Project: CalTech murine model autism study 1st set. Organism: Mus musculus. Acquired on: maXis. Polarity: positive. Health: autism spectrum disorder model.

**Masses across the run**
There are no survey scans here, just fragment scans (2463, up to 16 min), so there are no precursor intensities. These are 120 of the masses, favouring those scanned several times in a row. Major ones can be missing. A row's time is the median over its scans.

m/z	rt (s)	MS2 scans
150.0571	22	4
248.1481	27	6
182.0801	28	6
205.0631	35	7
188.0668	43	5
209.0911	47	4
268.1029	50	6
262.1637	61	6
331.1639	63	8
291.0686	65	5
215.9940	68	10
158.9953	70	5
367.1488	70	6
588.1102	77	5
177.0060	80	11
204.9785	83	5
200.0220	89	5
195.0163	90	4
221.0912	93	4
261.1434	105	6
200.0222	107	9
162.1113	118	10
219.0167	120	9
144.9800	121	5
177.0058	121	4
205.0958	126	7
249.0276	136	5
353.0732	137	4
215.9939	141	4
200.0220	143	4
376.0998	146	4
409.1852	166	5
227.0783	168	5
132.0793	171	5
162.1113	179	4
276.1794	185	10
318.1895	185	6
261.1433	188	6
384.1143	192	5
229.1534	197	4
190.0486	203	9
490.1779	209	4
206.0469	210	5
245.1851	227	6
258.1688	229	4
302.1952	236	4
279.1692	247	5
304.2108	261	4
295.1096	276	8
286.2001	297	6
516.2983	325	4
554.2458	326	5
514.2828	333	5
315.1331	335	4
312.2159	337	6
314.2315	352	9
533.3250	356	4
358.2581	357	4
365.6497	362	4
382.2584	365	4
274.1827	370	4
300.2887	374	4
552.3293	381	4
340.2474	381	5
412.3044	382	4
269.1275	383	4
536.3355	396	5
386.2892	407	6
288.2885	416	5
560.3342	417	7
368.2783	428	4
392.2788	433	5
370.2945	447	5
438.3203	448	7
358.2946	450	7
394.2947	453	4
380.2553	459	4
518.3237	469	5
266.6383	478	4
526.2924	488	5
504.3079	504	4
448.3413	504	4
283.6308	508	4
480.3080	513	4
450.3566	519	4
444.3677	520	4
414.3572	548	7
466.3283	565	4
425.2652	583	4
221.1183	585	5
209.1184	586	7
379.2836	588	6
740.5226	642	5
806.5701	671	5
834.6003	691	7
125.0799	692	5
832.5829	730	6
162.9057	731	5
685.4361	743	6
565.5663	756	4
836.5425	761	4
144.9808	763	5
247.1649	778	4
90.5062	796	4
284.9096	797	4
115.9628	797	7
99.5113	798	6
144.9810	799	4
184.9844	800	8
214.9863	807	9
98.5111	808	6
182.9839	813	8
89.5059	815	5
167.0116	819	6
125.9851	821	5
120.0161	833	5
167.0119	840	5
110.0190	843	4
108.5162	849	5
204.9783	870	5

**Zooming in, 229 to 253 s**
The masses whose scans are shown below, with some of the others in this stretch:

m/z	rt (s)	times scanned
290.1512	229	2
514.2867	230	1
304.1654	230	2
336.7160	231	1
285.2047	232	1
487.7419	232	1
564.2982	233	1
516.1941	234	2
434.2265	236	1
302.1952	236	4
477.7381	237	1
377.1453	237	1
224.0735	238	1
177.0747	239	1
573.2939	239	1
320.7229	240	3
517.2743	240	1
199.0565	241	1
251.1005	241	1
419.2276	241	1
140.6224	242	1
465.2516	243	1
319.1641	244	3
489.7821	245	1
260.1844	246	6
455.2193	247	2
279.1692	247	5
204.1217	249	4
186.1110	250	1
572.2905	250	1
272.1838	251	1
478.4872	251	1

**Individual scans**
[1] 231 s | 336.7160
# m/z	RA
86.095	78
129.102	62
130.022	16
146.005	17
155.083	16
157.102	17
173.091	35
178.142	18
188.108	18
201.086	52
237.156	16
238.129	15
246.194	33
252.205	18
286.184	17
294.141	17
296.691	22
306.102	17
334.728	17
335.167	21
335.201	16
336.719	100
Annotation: Fragments with one fitting formula: 86.095 C5H12N+.

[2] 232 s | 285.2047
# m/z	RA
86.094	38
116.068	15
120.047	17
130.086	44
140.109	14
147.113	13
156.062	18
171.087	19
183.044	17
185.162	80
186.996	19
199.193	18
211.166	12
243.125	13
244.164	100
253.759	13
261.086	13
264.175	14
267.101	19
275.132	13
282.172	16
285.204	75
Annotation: Unassigned.

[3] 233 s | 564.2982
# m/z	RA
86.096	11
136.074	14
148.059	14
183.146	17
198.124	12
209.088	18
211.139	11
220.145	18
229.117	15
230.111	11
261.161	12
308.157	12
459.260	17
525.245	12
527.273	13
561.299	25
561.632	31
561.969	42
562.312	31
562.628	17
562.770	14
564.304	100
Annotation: Tentative composition C28H48NNaO7P+. This scan alone may not settle the call.

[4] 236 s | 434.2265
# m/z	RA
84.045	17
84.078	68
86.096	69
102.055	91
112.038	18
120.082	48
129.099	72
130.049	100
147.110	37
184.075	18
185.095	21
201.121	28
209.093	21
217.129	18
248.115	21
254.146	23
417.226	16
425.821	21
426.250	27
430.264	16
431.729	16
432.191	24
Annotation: Fragments with one fitting formula: 130.049 C5H8NO3+, 102.055 C4H8NO2+, 86.096 C5H12N+, 84.045 C4H6NO+.

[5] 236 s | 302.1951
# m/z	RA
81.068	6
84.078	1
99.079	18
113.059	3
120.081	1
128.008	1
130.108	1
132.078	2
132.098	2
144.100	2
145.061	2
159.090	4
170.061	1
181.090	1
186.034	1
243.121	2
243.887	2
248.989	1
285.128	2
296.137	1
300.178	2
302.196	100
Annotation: Tentative composition C15H28NO5+. Estimated probability 0.61.
Peaks:
302.196 = C15H28NO5+ (precursor)
243.121 = C12H19O5+
144.100 = C7H14NO2+
120.081 = C8H10N+
113.059 = C6H9O2+
99.079 = C6H11O+
81.068 = C6H9+

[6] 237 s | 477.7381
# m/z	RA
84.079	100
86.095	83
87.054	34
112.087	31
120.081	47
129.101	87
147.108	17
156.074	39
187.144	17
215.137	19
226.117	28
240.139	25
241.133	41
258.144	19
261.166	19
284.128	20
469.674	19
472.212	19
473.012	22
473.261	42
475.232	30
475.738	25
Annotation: Fragments with one fitting formula: 87.054 C3H7N2O+, 86.095 C5H12N+, 84.079 C5H10N+.

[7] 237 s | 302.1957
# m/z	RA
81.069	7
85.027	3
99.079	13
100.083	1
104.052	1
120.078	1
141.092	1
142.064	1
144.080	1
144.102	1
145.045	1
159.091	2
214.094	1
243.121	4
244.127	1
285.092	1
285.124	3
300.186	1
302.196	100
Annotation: Composition C15H28NO5+; not identified further. Estimated probability 1.00.
Peaks:
302.196 = C15H28NO5+ (precursor)
243.121 = C12H19O5+
144.102 = C7H14NO2+
144.080 = C10H10N+
142.064 = C10H8N+
99.079 = C6H11O+
85.027 = C4H5O2+
81.069 = C6H9+

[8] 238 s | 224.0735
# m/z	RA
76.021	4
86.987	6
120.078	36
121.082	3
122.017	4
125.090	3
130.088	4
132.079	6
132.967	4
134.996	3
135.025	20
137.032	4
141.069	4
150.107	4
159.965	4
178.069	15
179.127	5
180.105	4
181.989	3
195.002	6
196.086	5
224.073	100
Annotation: Tentative composition C11H14NO2S+. Estimated probability 0.59.
Peaks:
224.073 = C11H14NO2S+ (precursor)
141.069 = C11H9+
135.025 = C8H7S+
132.079 = C9H10N+
120.078 = C8H10N+
76.021 = C2H6NS+
Chance of each structure for C11H13NO2S [M+H]+:
2-benzyl-1,3-thiazolidine-4-carboxylic acid, O=C(O)C1CSC(Cc2ccccc2)N1, p=0.38
2-(4-methylphenyl)-1,3-thiazolidine-4-carboxylic acid, Cc1ccc(C2NC(C(=O)O)CS2)cc1, p=0.05
something else, p=0.57

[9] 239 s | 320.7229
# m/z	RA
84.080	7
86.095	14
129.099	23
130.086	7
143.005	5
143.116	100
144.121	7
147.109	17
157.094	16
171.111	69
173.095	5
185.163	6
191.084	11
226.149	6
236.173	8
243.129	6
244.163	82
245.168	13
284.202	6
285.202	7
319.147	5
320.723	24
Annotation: Fragments with one fitting formula: 86.095 C5H12N+, 84.080 C5H10N+.

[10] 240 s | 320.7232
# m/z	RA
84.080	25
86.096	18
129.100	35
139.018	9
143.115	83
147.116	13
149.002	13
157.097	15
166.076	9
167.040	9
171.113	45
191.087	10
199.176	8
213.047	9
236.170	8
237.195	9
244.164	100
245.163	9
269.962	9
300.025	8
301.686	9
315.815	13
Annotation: Fragments with one fitting formula: 86.096 C5H12N+, 84.080 C5H10N+.

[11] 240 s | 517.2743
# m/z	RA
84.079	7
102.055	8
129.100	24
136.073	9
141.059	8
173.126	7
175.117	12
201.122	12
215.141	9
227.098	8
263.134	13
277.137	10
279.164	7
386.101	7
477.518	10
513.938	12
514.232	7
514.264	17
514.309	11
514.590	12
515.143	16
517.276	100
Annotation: Fragments with one fitting formula: 102.055 C4H8NO2+, 84.079 C5H10N+.

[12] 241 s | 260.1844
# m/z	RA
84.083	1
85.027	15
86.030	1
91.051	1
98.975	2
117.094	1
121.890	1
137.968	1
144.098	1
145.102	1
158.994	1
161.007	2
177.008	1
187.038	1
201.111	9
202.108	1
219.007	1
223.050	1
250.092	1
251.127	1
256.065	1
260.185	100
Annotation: Composition C13H26NO4+; not identified further. Estimated probability 0.96. Class: Fatty Acyls.
Peaks:
260.185 = C13H26NO4+ (precursor)
202.108 = C9H16NO4+
201.111 = C10H17O4+
85.027 = C4H5O2+

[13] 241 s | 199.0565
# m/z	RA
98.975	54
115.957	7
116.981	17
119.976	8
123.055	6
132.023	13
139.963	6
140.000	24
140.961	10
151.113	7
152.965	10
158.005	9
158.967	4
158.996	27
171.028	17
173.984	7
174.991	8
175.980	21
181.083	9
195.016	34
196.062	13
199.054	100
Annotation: Composition C7H12NaO5+; not identified further. Another ion of the same compound would help confirm this. Much of the strong signal is not assigned to this ion.

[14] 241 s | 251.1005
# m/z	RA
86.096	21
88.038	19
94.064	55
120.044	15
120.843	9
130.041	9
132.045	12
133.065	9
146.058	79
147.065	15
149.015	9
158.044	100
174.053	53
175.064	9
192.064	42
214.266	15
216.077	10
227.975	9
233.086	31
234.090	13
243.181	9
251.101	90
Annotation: Tentatively 2-acetamido-4-(2-aminophenyl)-4-oxobutanoic acid, CC(=O)NC(CC(=O)c1ccccc1N)C(=O)O or a related isomer (C12H14N2O4, [M+H]+). Estimated probability 0.65.
Peaks:
251.101 = C12H15N2O4+ (precursor)
192.064 = C10H10NO3+
174.053 = C10H8NO2+
158.044 = C6H8NO4+
147.065 = C6H11O4+
146.058 = C9H8NO+
133.065 = C9H9O+
120.044 = C7H6NO+
94.064 = C6H8N+
88.038 = C3H6NO2+
Chance of each structure for C12H14N2O4 [M+H]+:
2-acetamido-4-(2-aminophenyl)-4-oxobutanoic acid, CC(=O)NC(CC(=O)c1ccccc1N)C(=O)O, p=0.49
2-acetamido-4-anilino-4-oxobutanoic acid, CC(=O)NC(CC(=O)Nc1ccccc1)C(=O)O, p=0.17
something else, p=0.34

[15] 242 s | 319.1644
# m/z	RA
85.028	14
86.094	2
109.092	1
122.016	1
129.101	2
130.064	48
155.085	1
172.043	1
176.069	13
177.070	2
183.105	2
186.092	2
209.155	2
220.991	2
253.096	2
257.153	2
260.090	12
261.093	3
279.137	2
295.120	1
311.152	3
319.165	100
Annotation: [M+H]+ of C17H22N2O4; best candidate, uncertain: C[N+](C)(C)CC(CC(=O)[O-])OC(=O)Cc1c[nH]c2ccccc12. Estimated probability 0.59.
Peaks:
319.165 = C17H23N2O4+ (precursor)
260.090 = C14H14NO4+
253.096 = C15H13N2O2+
176.069 = C10H10NO2+
130.064 = C9H8N+
85.028 = C4H5O2+
Chance of each structure for C17H22N2O4 [M+H]+:
C[N+](C)(C)CC(CC(=O)[O-])OC(=O)Cc1c[nH]c2ccccc12, p=0.59
something else, p=0.41

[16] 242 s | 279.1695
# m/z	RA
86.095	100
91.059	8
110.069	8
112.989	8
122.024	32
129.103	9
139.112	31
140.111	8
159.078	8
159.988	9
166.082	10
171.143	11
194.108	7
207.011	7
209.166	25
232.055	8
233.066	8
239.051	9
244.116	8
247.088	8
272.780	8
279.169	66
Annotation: C15H23N2O3+; most likely C15H22N2O3 as [M+H]+. No structure assigned. Estimated probability 0.86.
Peaks:
279.169 = C15H23N2O3+ (precursor)
159.078 = C11H11O+
139.112 = C9H15O+
86.095 = C5H12N+
Chance of each structure for C15H22N2O3 [M+H]+:
tolycaine, CCN(CC)CC(=O)Nc1c(C)cccc1C(=O)OC, p=0.25
H-Leu-Phe-OH, CC(C)CC(N)C(=O)NC(Cc1ccccc1)C(=O)O, p=0.10
H-Ile-Phe, CCC(C)C(N)C(=O)NC(Cc1ccccc1)C(=O)O, p=0.05
something else, p=0.60

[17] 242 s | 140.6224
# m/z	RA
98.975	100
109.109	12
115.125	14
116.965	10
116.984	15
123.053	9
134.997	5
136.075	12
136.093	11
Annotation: Likely inorganic or metal-containing ion. Estimated probability 0.80.

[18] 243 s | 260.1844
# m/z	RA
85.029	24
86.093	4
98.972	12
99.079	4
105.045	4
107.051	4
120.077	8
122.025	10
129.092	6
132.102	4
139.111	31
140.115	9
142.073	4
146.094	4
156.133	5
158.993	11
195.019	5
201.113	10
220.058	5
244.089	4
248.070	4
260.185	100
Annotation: Tentative composition C13H26NO4+.

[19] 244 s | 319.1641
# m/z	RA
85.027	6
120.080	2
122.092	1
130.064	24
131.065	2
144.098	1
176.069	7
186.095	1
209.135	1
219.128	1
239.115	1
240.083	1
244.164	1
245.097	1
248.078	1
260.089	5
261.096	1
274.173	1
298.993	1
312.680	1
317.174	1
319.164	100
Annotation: [M+H]+ of C17H22N2O4; best candidate, uncertain: C[N+](C)(C)CC(CC(=O)[O-])OC(=O)Cc1c[nH]c2ccccc12. Estimated probability 0.62.
Peaks:
319.164 = C17H23N2O4+ (precursor)
260.089 = C14H14NO4+
176.069 = C10H10NO2+
130.064 = C9H8N+
120.080 = C8H10N+
85.027 = C4H5O2+
Chance of each structure for C17H22N2O4 [M+H]+:
C[N+](C)(C)CC(CC(=O)[O-])OC(=O)Cc1c[nH]c2ccccc12, p=0.62
something else, p=0.38

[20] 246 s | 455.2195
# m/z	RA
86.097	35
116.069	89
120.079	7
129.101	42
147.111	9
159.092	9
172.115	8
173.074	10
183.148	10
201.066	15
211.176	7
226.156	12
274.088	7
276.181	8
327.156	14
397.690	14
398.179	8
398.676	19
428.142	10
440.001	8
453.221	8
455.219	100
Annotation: Fragments with one fitting formula: 147.111 C6H15N2O2+, 116.069 C5H10NO2+, 86.097 C5H12N+.

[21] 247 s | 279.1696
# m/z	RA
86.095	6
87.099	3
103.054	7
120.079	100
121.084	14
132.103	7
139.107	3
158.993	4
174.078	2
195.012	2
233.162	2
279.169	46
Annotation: Tentative: H-Phe-Leu-OH (C15H22N2O3, [M+H]+), C(=O)(NC(CC(C)C)C(=O)O)C(N)Cc1ccccc1, or a close isomer. The isomer Phenylalanylisoleucine (CCC(C)C(NC(=O)C(N)Cc1ccccc1)C(=O)O) fits about as well.
Peaks:
279.169 = C15H23N2O3+ (precursor)
233.162 = C14H21N2O+
120.079 = C8H10N+
103.054 = C8H7+
86.095 = C5H12N+

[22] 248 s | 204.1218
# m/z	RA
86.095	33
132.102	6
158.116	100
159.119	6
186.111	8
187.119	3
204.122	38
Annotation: Composition C9H18NO4+; not identified further. Estimated probability 0.92. Class: Carboxylic acids and derivatives.
Peaks:
204.122 = C9H18NO4+ (precursor)
186.111 = C9H16NO3+
158.116 = C8H16NO2+
132.102 = C6H14NO2+
86.095 = C5H12N+

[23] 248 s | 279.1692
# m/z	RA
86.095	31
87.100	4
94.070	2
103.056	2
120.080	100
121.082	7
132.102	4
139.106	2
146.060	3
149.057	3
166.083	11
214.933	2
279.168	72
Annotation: Tentatively H-Phe-Leu-OH, CC(C)CC(NC(=O)C(N)Cc1ccccc1)C(=O)O or a related isomer (C15H22N2O3, [M+H]+). Estimated probability 0.53. Class: Carboxylic acids and derivatives.
Peaks:
279.168 = C15H23N2O3+ (precursor)
132.102 = C6H14NO2+
120.080 = C8H10N+
86.095 = C5H12N+

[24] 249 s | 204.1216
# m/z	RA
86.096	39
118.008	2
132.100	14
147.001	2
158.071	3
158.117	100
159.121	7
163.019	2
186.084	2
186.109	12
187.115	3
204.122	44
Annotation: Composition C9H18NO4+; not identified further. This scan alone may not settle the call. Estimated probability 0.98.
Peaks:
204.122 = C9H18NO4+ (precursor)
158.117 = C8H16NO2+
132.100 = C6H14NO2+
86.096 = C5H12N+

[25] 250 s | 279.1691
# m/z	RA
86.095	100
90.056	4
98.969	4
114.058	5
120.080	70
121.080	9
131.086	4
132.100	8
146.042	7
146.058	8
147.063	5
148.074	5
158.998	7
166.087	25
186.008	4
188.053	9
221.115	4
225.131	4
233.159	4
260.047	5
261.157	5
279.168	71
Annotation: C15H23N2O3+; most likely C15H22N2O3 as [M+H]+. No structure assigned. Estimated probability 0.75. Class: Carboxylic acids and derivatives. This scan alone may not settle the call.
Peaks:
279.168 = C15H23N2O3+ (precursor)
261.157 = C15H21N2O2+
148.074 = C9H10NO+
146.058 = C9H8NO+
132.100 = C6H14NO2+
120.080 = C8H10N+
86.095 = C5H12N+
Chance of each structure for C15H22N2O3 [M+H]+:
H-Leu-Phe-OH, CC(C)CC(N)C(=O)NC(Cc1ccccc1)C(=O)O, p=0.11
something else, p=0.89

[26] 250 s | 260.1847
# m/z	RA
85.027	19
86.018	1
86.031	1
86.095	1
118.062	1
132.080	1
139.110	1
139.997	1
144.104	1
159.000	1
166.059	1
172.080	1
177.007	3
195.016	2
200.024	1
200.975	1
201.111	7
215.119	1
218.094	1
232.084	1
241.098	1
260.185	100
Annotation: Composition C13H26NO4+; not identified further. Estimated probability 0.97. Class: Fatty Acyls.
Peaks:
260.185 = C13H26NO4+ (precursor)
201.111 = C10H17O4+
139.110 = C9H15O+
132.080 = C9H10N+
85.027 = C4H5O2+

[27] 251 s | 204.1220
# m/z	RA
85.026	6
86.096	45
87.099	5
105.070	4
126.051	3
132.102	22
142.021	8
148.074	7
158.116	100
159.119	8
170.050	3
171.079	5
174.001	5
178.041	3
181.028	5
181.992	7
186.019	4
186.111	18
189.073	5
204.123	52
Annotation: Composition C9H18NO4+; not identified further. Estimated probability 0.92. Class: Carboxylic acids and derivatives.
Peaks:
204.123 = C9H18NO4+ (precursor)
186.111 = C9H16NO3+
158.116 = C8H16NO2+
132.102 = C6H14NO2+
105.070 = C8H9+
86.096 = C5H12N+

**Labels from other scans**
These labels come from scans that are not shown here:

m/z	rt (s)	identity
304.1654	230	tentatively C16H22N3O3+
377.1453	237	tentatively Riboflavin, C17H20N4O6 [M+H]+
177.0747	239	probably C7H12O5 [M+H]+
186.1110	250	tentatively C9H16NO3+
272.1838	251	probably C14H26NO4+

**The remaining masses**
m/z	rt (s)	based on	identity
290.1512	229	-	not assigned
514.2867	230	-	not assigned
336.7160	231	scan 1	not assigned
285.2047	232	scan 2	not assigned
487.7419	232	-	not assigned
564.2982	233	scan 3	tentatively C28H48NNaO7P+
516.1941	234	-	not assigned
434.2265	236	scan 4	not assigned
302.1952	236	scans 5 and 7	tentatively C15H28NO5+
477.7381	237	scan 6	not assigned
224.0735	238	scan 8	tentatively C11H14NO2S+
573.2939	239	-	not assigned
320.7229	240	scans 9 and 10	not assigned
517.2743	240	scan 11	not assigned
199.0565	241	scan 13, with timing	probably [M+Na]+ of the molecule that gives 177.0747 (C7H12O5)
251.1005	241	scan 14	tentatively 2-acetamido-4-(2-aminophenyl)-4-oxobutanoic acid or an isomer, C12H14N2O4 [M+H]+
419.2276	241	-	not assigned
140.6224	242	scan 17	probably an inorganic or metal-containing ion
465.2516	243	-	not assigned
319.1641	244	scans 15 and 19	tentatively C[N+](C)(C)CC(CC(=O)[O-])OC(=O)Cc1c[nH]c2ccccc12, C17H22N2O4 [M+H]+
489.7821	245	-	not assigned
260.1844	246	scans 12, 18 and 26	C13H26NO4+
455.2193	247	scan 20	not assigned
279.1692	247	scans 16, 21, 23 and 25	tentatively H-Phe-Leu-OH or an isomer, C15H22N2O3 [M+H]+
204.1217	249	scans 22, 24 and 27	C9H18NO4+
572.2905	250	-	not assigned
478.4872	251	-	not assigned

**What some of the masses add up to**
- At 239 s, 2 masses probably come from one molecule, C7H12O5: 177.0747 [M+H]+ and 199.0565 [M+Na]+.